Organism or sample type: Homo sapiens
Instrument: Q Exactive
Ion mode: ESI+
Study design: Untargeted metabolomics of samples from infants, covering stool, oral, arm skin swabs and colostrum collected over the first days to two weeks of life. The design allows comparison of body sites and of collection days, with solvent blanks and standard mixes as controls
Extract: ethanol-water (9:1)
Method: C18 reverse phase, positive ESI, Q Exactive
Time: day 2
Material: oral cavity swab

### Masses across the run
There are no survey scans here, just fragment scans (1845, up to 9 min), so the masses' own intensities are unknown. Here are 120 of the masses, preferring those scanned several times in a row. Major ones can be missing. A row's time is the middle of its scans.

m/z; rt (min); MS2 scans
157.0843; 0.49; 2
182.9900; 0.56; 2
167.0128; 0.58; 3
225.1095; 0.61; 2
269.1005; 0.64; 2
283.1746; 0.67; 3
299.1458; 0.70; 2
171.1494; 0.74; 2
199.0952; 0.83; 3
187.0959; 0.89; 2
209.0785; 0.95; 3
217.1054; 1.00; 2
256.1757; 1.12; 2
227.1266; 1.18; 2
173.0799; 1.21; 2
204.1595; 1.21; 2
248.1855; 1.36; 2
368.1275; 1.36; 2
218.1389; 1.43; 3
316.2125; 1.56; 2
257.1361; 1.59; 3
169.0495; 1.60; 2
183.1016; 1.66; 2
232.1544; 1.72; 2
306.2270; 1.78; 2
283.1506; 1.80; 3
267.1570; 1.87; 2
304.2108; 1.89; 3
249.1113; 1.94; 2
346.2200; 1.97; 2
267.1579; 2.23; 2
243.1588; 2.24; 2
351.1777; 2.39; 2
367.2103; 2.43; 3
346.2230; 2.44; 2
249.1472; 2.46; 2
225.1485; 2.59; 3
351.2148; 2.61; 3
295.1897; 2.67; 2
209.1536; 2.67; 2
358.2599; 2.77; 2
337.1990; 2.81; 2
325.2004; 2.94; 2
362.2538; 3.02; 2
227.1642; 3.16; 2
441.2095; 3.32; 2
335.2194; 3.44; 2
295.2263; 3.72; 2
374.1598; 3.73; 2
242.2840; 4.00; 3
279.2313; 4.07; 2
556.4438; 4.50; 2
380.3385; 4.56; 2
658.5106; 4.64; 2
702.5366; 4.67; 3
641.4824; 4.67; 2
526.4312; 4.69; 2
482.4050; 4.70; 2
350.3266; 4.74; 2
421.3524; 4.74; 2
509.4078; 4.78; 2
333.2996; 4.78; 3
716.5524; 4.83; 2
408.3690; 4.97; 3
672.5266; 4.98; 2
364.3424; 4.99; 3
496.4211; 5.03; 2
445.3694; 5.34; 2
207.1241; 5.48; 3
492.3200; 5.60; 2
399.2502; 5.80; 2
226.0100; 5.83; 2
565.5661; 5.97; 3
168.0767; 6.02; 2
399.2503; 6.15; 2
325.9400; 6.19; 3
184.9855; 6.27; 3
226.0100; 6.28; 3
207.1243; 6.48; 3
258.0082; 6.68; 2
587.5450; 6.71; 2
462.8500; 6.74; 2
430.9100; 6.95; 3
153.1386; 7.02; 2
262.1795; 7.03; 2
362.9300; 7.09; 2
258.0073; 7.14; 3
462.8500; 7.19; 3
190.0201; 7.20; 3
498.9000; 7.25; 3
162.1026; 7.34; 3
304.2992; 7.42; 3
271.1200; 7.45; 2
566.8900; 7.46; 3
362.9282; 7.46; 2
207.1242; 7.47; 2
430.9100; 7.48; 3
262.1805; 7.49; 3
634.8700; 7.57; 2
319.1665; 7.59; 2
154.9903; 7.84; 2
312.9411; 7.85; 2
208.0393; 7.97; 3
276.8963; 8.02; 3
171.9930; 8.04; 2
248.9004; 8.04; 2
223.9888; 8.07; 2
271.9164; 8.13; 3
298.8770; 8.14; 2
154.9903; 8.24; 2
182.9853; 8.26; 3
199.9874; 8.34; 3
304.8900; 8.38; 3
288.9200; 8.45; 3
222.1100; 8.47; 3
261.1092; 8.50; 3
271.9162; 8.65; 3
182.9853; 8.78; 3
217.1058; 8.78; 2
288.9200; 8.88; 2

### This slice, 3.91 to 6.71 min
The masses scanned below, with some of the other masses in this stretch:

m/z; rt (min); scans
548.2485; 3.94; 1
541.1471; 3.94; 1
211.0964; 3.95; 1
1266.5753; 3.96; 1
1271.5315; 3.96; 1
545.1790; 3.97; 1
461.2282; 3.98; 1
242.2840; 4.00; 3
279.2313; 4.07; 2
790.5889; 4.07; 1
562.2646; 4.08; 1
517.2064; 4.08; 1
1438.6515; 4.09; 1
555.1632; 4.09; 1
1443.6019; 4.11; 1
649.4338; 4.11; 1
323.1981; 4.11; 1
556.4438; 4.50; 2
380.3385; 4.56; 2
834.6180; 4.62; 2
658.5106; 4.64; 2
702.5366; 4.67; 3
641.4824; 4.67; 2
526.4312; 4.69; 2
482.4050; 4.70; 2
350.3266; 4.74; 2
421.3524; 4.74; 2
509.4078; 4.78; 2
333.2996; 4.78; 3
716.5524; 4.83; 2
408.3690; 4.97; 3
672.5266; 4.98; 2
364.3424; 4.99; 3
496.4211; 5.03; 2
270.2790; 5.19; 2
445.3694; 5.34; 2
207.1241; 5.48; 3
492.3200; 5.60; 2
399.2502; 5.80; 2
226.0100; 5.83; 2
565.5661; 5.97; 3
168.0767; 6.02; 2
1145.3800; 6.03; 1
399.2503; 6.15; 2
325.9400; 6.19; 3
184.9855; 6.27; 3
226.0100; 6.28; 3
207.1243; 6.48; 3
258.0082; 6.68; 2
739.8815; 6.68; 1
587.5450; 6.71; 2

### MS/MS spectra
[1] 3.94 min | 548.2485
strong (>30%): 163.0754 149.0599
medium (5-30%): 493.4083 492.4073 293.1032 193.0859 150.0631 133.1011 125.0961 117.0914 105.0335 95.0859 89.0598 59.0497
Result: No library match. Formula candidates: C28H38NO10+, score 0.47. By mass alone: 133.1011 C10H13+, 125.0961 C8H13O+, 117.0914 C6H13O2+, 95.0859 C7H11+, 89.0598 C4H9O2+, 59.0497 C3H7O+.

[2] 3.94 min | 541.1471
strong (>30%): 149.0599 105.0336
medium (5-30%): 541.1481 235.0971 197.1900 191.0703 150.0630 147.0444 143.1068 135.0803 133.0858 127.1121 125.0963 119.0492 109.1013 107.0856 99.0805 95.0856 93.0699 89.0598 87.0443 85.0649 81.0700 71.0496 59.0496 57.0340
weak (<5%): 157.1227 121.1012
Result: Ion formula probably C26H30KO10+. Another ion of the same compound would help confirm this. Estimated probability 0.55.
Assigned peaks:
57.0340 C3H5O+
59.0496 C3H7O+
71.0496 C4H7O+
81.0700 C6H9+
85.0649 C5H9O+
87.0443 C4H7O2+
89.0598 C4H9O2+
93.0699 C7H9+
95.0856 C7H11+
99.0805 C6H11O+
105.0336 C7H5O+
107.0856 C8H11+
109.1013 C8H13+
119.0492 C8H7O+
121.1012 C9H13+
125.0963 C8H13O+
127.1121 C8H15O+
133.0858 C6H13O3+
135.0803 C9H11O+
143.1068 C8H15O2+
147.0444 C9H7O2+
149.0599 C9H9O2+
157.1227 C9H17O2+
191.0703 C11H11O3+
235.0971 C13H15O4+
541.1481 precursor

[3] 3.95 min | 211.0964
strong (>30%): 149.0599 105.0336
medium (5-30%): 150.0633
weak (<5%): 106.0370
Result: [M+H]+ of C11H14O4; a weak lead is 2-(2-Hydroxyethoxy)ethyl benzoate, O=C(OCCOCCO)c1ccccc1 or something close to it. Estimated probability 0.52. Likely class: Benzene and substituted derivatives.
Assigned peaks:
105.0336 C7H5O+
149.0599 C9H9O2+ loss of C2H6O2
Structure candidates for C11H14O4 [M+H]+, most likely first:
44% 2-(2-Hydroxyethoxy)ethyl benzoate, O=C(OCCOCCO)c1ccccc1
56% other

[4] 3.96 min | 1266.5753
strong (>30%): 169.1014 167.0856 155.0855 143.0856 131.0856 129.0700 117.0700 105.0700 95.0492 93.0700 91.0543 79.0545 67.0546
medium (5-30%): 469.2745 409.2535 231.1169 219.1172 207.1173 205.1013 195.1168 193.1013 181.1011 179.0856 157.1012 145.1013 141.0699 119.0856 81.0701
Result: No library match. No formula scored well. By mass alone: 169.1014 C13H13+, 157.1012 C12H13+, 155.0855 C12H11+, 145.1013 C11H13+, 143.0856 C11H11+, 141.0699 C11H9+, 131.0856 C10H11+, 129.0700 C10H9+, 119.0856 C9H11+, 117.0700 C9H9+, 105.0700 C8H9+, 95.0492 C6H7O+, 93.0700 C7H9+, 91.0543 C7H7+, 81.0701 C6H9+, 79.0545 C6H7+, 67.0546 C5H7+.

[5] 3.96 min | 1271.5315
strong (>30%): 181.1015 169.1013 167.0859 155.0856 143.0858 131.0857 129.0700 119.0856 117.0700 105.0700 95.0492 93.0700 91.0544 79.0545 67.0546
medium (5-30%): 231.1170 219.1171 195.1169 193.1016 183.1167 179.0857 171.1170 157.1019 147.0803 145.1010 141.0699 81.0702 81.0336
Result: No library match. No formula scored well. By mass alone: 171.1170 C13H15+, 169.1013 C13H13+, 157.1019 C12H13+, 155.0856 C12H11+, 145.1010 C11H13+, 143.0858 C11H11+, 141.0699 C11H9+, 131.0857 C10H11+, 129.0700 C10H9+, 119.0856 C9H11+, 117.0700 C9H9+, 105.0700 C8H9+, 95.0492 C6H7O+, 93.0700 C7H9+, 91.0544 C7H7+, 81.0702 C6H9+, 81.0336 C5H5O+, 79.0545 C6H7+, 67.0546 C5H7+.

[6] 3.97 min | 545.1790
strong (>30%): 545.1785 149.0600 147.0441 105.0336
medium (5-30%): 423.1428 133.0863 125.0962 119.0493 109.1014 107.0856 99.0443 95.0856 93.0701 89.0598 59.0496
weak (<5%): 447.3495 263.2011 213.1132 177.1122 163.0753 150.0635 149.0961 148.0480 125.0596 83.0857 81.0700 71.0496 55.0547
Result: Ion formula probably C27H33N2O6S2+. The call may need more than this one scan. Estimated probability 0.51.
Assigned peaks:
55.0547 C4H7+
59.0496 C3H7O+
71.0496 C4H7O+
81.0700 C6H9+
83.0857 C6H11+
93.0701 C7H9+
95.0856 C7H11+
99.0443 C5H7O2+
105.0336 C7H5O+
107.0856 C8H11+
109.1014 C8H13+
119.0493 C8H7O+
125.0596 C7H9O2+
125.0962 C8H13O+
147.0441 C9H7O2+
149.0600 C9H9O2+
149.0961 C10H13O+
163.0753 C10H11O2+
213.1132 C11H17O4+
263.2011 C17H27O2+
545.1785 precursor

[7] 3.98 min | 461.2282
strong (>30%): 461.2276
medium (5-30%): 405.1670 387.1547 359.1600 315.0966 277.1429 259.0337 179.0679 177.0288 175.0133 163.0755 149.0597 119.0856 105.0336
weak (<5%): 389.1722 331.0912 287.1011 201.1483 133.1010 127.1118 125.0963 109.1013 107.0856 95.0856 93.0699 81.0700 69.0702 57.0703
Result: Likely formula C20H39O8P ([M+Na]+, ion C20H39NaO8P+). Another ion of the same compound would help confirm this. Estimated probability 0.74.
Assigned peaks:
57.0703 C4H9+
69.0702 C5H9+
81.0700 C6H9+
93.0699 C7H9+
95.0856 C7H11+
105.0336 C7H5O+
107.0856 C8H11+
109.1013 C8H13+
119.0856 C9H11+
125.0963 C8H13O+
127.1118 C8H15O+
133.1010 C10H13+
149.0597 C9H9O2+
163.0755 C10H11O2+
175.0133 C4H9NaO4P+
177.0288 C4H11NaO4P+
179.0679 C8H12NaO3+
201.1483 C11H21O3+
259.0337 C8H13NaO6P+
287.1011 C11H21NaO5P+
315.0966 C12H21NaO6P+
331.0912 C12H21NaO7P+
359.1600 C15H29NaO6P+
387.1547 C16H29NaO7P+ loss of C4H10O
405.1670 C16H31NaO8P+ loss of C4H8
461.2276 precursor

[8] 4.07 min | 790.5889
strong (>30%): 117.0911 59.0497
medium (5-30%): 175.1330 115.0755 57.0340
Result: Likely CC(O)COC(C)COC(C)COC(C)COC(C)COC(C)COC(C)COC(C)COC(C)COC(C)COC(C)COC(C)COC(C)CO (C39H80O14, [M+NH4]+). Estimated probability 0.77. Likely class: Organooxygen compounds.
Assigned peaks:
57.0340 C3H5O+
59.0497 C3H7O+
115.0755 C6H11O2+
117.0911 C6H13O2+
175.1330 C9H19O3+
Structure candidates for C39H80O14 [M+NH4]+, most likely first:
77% CC(O)COC(C)COC(C)COC(C)COC(C)COC(C)COC(C)COC(C)COC(C)COC(C)COC(C)COC(C)COC(C)CO
23% other

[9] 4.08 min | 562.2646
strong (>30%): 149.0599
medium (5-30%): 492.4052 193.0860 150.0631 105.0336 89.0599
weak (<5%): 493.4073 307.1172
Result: Ion formula probably C29H40NO10+. Estimated probability 0.57.
Assigned peaks:
89.0599 C4H9O2+
105.0336 C7H5O+
149.0599 C9H9O2+
193.0860 C11H13O3+
307.1172 C16H19O6+

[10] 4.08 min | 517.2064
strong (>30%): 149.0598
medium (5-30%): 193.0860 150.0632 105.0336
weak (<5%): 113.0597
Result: Ion formula probably C27H33O10+. Estimated probability 0.90.
Assigned peaks:
105.0336 C7H5O+
113.0597 C6H9O2+
149.0598 C9H9O2+
193.0860 C11H13O3+

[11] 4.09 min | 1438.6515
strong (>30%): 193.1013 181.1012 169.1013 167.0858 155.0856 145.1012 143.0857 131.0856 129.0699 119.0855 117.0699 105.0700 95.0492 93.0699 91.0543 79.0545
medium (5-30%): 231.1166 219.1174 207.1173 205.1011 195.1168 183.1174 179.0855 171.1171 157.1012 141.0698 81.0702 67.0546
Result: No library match. No formula scored well. By mass alone: 171.1171 C13H15+, 169.1013 C13H13+, 157.1012 C12H13+, 155.0856 C12H11+, 145.1012 C11H13+, 143.0857 C11H11+, 141.0698 C11H9+, 131.0856 C10H11+, 129.0699 C10H9+, 119.0855 C9H11+, 117.0699 C9H9+, 105.0700 C8H9+, 95.0492 C6H7O+, 93.0699 C7H9+, 91.0543 C7H7+, 81.0702 C6H9+, 79.0545 C6H7+, 67.0546 C5H7+.

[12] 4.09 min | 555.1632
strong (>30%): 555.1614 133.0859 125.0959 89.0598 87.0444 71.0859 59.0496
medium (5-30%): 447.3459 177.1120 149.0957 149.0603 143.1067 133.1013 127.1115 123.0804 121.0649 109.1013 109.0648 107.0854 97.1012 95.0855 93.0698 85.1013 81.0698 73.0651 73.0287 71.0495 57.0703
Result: Ion formula probably C27H32KO10+. Another ion of the same compound would help confirm this. Estimated probability 0.82.
Assigned peaks:
57.0703 C4H9+
59.0496 C3H7O+
71.0495 C4H7O+
71.0859 C5H11+
73.0287 C3H5O2+
73.0651 C4H9O+
81.0698 C6H9+
85.1013 C6H13+
87.0444 C4H7O2+
89.0598 C4H9O2+
93.0698 C7H9+
95.0855 C7H11+
97.1012 C7H13+
107.0854 C8H11+
109.0648 C7H9O+
109.1013 C8H13+
121.0649 C8H9O+
123.0804 C8H11O+
125.0959 C8H13O+
127.1115 C8H15O+
133.0859 C6H13O3+
133.1013 C10H13+
143.1067 C8H15O2+
149.0603 C9H9O2+
149.0957 C10H13O+
177.1120 C8H17O4+
555.1614 precursor

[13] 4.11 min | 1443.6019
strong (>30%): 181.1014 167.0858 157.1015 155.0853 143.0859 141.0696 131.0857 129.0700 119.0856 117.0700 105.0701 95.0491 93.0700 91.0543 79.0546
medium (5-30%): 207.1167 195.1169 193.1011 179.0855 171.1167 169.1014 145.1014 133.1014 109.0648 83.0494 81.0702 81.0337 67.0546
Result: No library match. No formula scored well. By mass alone: 171.1167 C13H15+, 169.1014 C13H13+, 157.1015 C12H13+, 155.0853 C12H11+, 145.1014 C11H13+, 143.0859 C11H11+, 141.0696 C11H9+, 133.1014 C10H13+, 131.0857 C10H11+, 129.0700 C10H9+, 119.0856 C9H11+, 117.0700 C9H9+, 109.0648 C7H9O+, 105.0701 C8H9+, 95.0491 C6H7O+, 93.0700 C7H9+, 91.0543 C7H7+, 83.0494 C5H7O+, 81.0702 C6H9+, 81.0337 C5H5O+, 79.0546 C6H7+, 67.0546 C5H7+.

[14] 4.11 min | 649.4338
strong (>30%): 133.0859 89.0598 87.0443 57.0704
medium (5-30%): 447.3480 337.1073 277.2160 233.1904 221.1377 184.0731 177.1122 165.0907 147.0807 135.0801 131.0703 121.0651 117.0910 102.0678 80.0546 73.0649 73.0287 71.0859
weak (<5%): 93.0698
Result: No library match. Formula candidates: C37H61O9+, score 0.12. By mass alone: 133.0859 C6H13O3+, 131.0703 C6H11O3+, 121.0651 C8H9O+, 117.0910 C6H13O2+, 89.0598 C4H9O2+, 87.0443 C4H7O2+, 73.0649 C4H9O+, 73.0287 C3H5O2+, 71.0859 C5H11+, 57.0704 C4H9+.

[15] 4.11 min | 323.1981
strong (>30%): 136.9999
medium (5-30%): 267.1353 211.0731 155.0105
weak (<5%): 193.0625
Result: Likely butyl 3-dibutoxyphosphorylpropanoate, CCCCOC(=O)CCP(=O)(OCCCC)OCCCC (C15H31O5P, [M+H]+). Estimated probability 0.73.
Assigned peaks:
136.9999 C3H6O4P+
155.0105 C3H8O5P+
193.0625 C7H14O4P+
211.0731 C7H16O5P+
267.1353 C11H24O5P+ loss of C4H8
Structure candidates for C15H31O5P [M+H]+, most likely first:
73% butyl 3-dibutoxyphosphorylpropanoate, CCCCOC(=O)CCP(=O)(OCCCC)OCCCC
27% other

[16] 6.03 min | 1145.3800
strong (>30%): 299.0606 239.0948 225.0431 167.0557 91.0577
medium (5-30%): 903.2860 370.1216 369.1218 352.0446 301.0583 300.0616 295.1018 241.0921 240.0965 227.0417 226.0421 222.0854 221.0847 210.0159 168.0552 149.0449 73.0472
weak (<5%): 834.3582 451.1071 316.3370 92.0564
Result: Reads as siloxane background ion. Estimated probability 0.95.

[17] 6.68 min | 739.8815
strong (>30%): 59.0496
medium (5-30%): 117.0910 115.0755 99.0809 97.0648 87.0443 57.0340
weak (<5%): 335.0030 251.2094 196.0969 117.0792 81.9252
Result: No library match. No formula scored well. By mass alone: 117.0910 C6H13O2+, 115.0755 C6H11O2+, 99.0809 C6H11O+, 97.0648 C6H9O+, 87.0443 C4H7O2+, 59.0496 C3H7O+, 57.0340 C3H5O+.

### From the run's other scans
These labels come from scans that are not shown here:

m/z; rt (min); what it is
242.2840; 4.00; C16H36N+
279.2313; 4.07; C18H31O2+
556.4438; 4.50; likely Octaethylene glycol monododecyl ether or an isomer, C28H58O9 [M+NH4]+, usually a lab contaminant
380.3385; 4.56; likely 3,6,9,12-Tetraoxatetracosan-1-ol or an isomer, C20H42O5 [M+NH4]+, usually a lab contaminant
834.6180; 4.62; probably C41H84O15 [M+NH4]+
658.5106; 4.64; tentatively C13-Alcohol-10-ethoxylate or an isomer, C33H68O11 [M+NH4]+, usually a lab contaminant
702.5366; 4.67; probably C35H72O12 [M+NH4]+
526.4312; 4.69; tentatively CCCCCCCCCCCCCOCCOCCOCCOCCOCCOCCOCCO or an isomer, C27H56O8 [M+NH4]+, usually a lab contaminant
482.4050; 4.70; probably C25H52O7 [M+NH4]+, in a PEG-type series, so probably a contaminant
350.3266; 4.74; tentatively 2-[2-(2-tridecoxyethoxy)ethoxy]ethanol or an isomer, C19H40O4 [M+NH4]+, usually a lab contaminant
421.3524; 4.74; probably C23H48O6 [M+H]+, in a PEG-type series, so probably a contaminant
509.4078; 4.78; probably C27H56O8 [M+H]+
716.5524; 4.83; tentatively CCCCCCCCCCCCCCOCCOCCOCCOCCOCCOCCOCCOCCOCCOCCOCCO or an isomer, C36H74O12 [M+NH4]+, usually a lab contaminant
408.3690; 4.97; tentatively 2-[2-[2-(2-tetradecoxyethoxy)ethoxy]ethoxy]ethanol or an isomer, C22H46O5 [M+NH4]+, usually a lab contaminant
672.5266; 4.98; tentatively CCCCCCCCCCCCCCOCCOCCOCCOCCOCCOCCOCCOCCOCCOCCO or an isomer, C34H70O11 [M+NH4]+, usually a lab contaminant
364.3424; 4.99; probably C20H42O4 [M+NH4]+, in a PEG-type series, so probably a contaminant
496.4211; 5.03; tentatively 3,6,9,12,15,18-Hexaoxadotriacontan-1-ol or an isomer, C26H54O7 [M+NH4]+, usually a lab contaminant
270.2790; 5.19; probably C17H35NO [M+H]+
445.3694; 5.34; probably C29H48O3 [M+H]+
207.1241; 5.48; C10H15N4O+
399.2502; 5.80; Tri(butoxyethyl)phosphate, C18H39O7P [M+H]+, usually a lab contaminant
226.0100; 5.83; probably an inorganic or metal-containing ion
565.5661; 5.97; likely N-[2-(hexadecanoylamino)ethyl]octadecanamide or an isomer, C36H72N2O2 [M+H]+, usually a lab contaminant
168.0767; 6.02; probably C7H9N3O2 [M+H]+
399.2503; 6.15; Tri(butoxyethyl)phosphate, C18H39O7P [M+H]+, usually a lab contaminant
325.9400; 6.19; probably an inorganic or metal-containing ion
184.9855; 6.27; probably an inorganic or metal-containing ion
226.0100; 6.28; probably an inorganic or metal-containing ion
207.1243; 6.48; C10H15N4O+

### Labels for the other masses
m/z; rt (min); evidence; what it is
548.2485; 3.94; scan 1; not assigned
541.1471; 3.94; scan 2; tentatively C26H30KO10+
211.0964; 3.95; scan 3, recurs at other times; tentatively 2-(2-Hydroxyethoxy)ethyl benzoate or an isomer, C11H14O4 [M+H]+, usually a lab contaminant (perhaps background, or a peak's tail)
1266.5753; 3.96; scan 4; not assigned
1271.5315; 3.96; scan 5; not assigned
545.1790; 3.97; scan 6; tentatively C27H33N2O6S2+
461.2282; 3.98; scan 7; probably C20H39O8P [M+Na]+
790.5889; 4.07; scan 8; likely CC(O)COC(C)COC(C)COC(C)COC(C)COC(C)COC(C)COC(C)COC(C)COC(C)COC(C)COC(C)COC(C)CO, C39H80O14 [M+NH4]+, usually a lab contaminant
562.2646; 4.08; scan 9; tentatively C29H40NO10+
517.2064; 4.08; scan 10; tentatively C27H33O10+
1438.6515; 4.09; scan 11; not assigned
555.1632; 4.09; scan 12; tentatively C27H32KO10+
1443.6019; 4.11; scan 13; not assigned
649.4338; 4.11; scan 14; not assigned
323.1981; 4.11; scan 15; likely butyl 3-dibutoxyphosphorylpropanoate, C15H31O5P [M+H]+, usually a lab contaminant
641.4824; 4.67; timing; probably [M+H]+ of the molecule that gives 658.5106 (tentatively C13-Alcohol-10-ethoxylate or an isomer), usually a lab contaminant
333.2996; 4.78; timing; probably [M+H]+ of the molecule that gives 350.3266 (tentatively 2-[2-(2-tridecoxyethoxy)ethoxy]ethanol or an isomer), usually a lab contaminant
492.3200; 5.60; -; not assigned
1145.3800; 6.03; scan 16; probably a siloxane background ion
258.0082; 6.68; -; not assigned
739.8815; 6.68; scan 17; not assigned
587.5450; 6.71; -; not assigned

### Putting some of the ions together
- At 4.64 min, 2 masses probably come from one molecule, tentatively C13-Alcohol-10-ethoxylate or an isomer (C33H68O11), usually a lab contaminant: 658.5106 [M+NH4]+ and 641.4824 [M+H]+.
- At 4.74 min, 2 masses probably come from one molecule, tentatively 2-[2-(2-tridecoxyethoxy)ethoxy]ethanol or an isomer (C19H40O4), usually a lab contaminant: 350.3266 [M+NH4]+ and 333.2996 [M+H]+.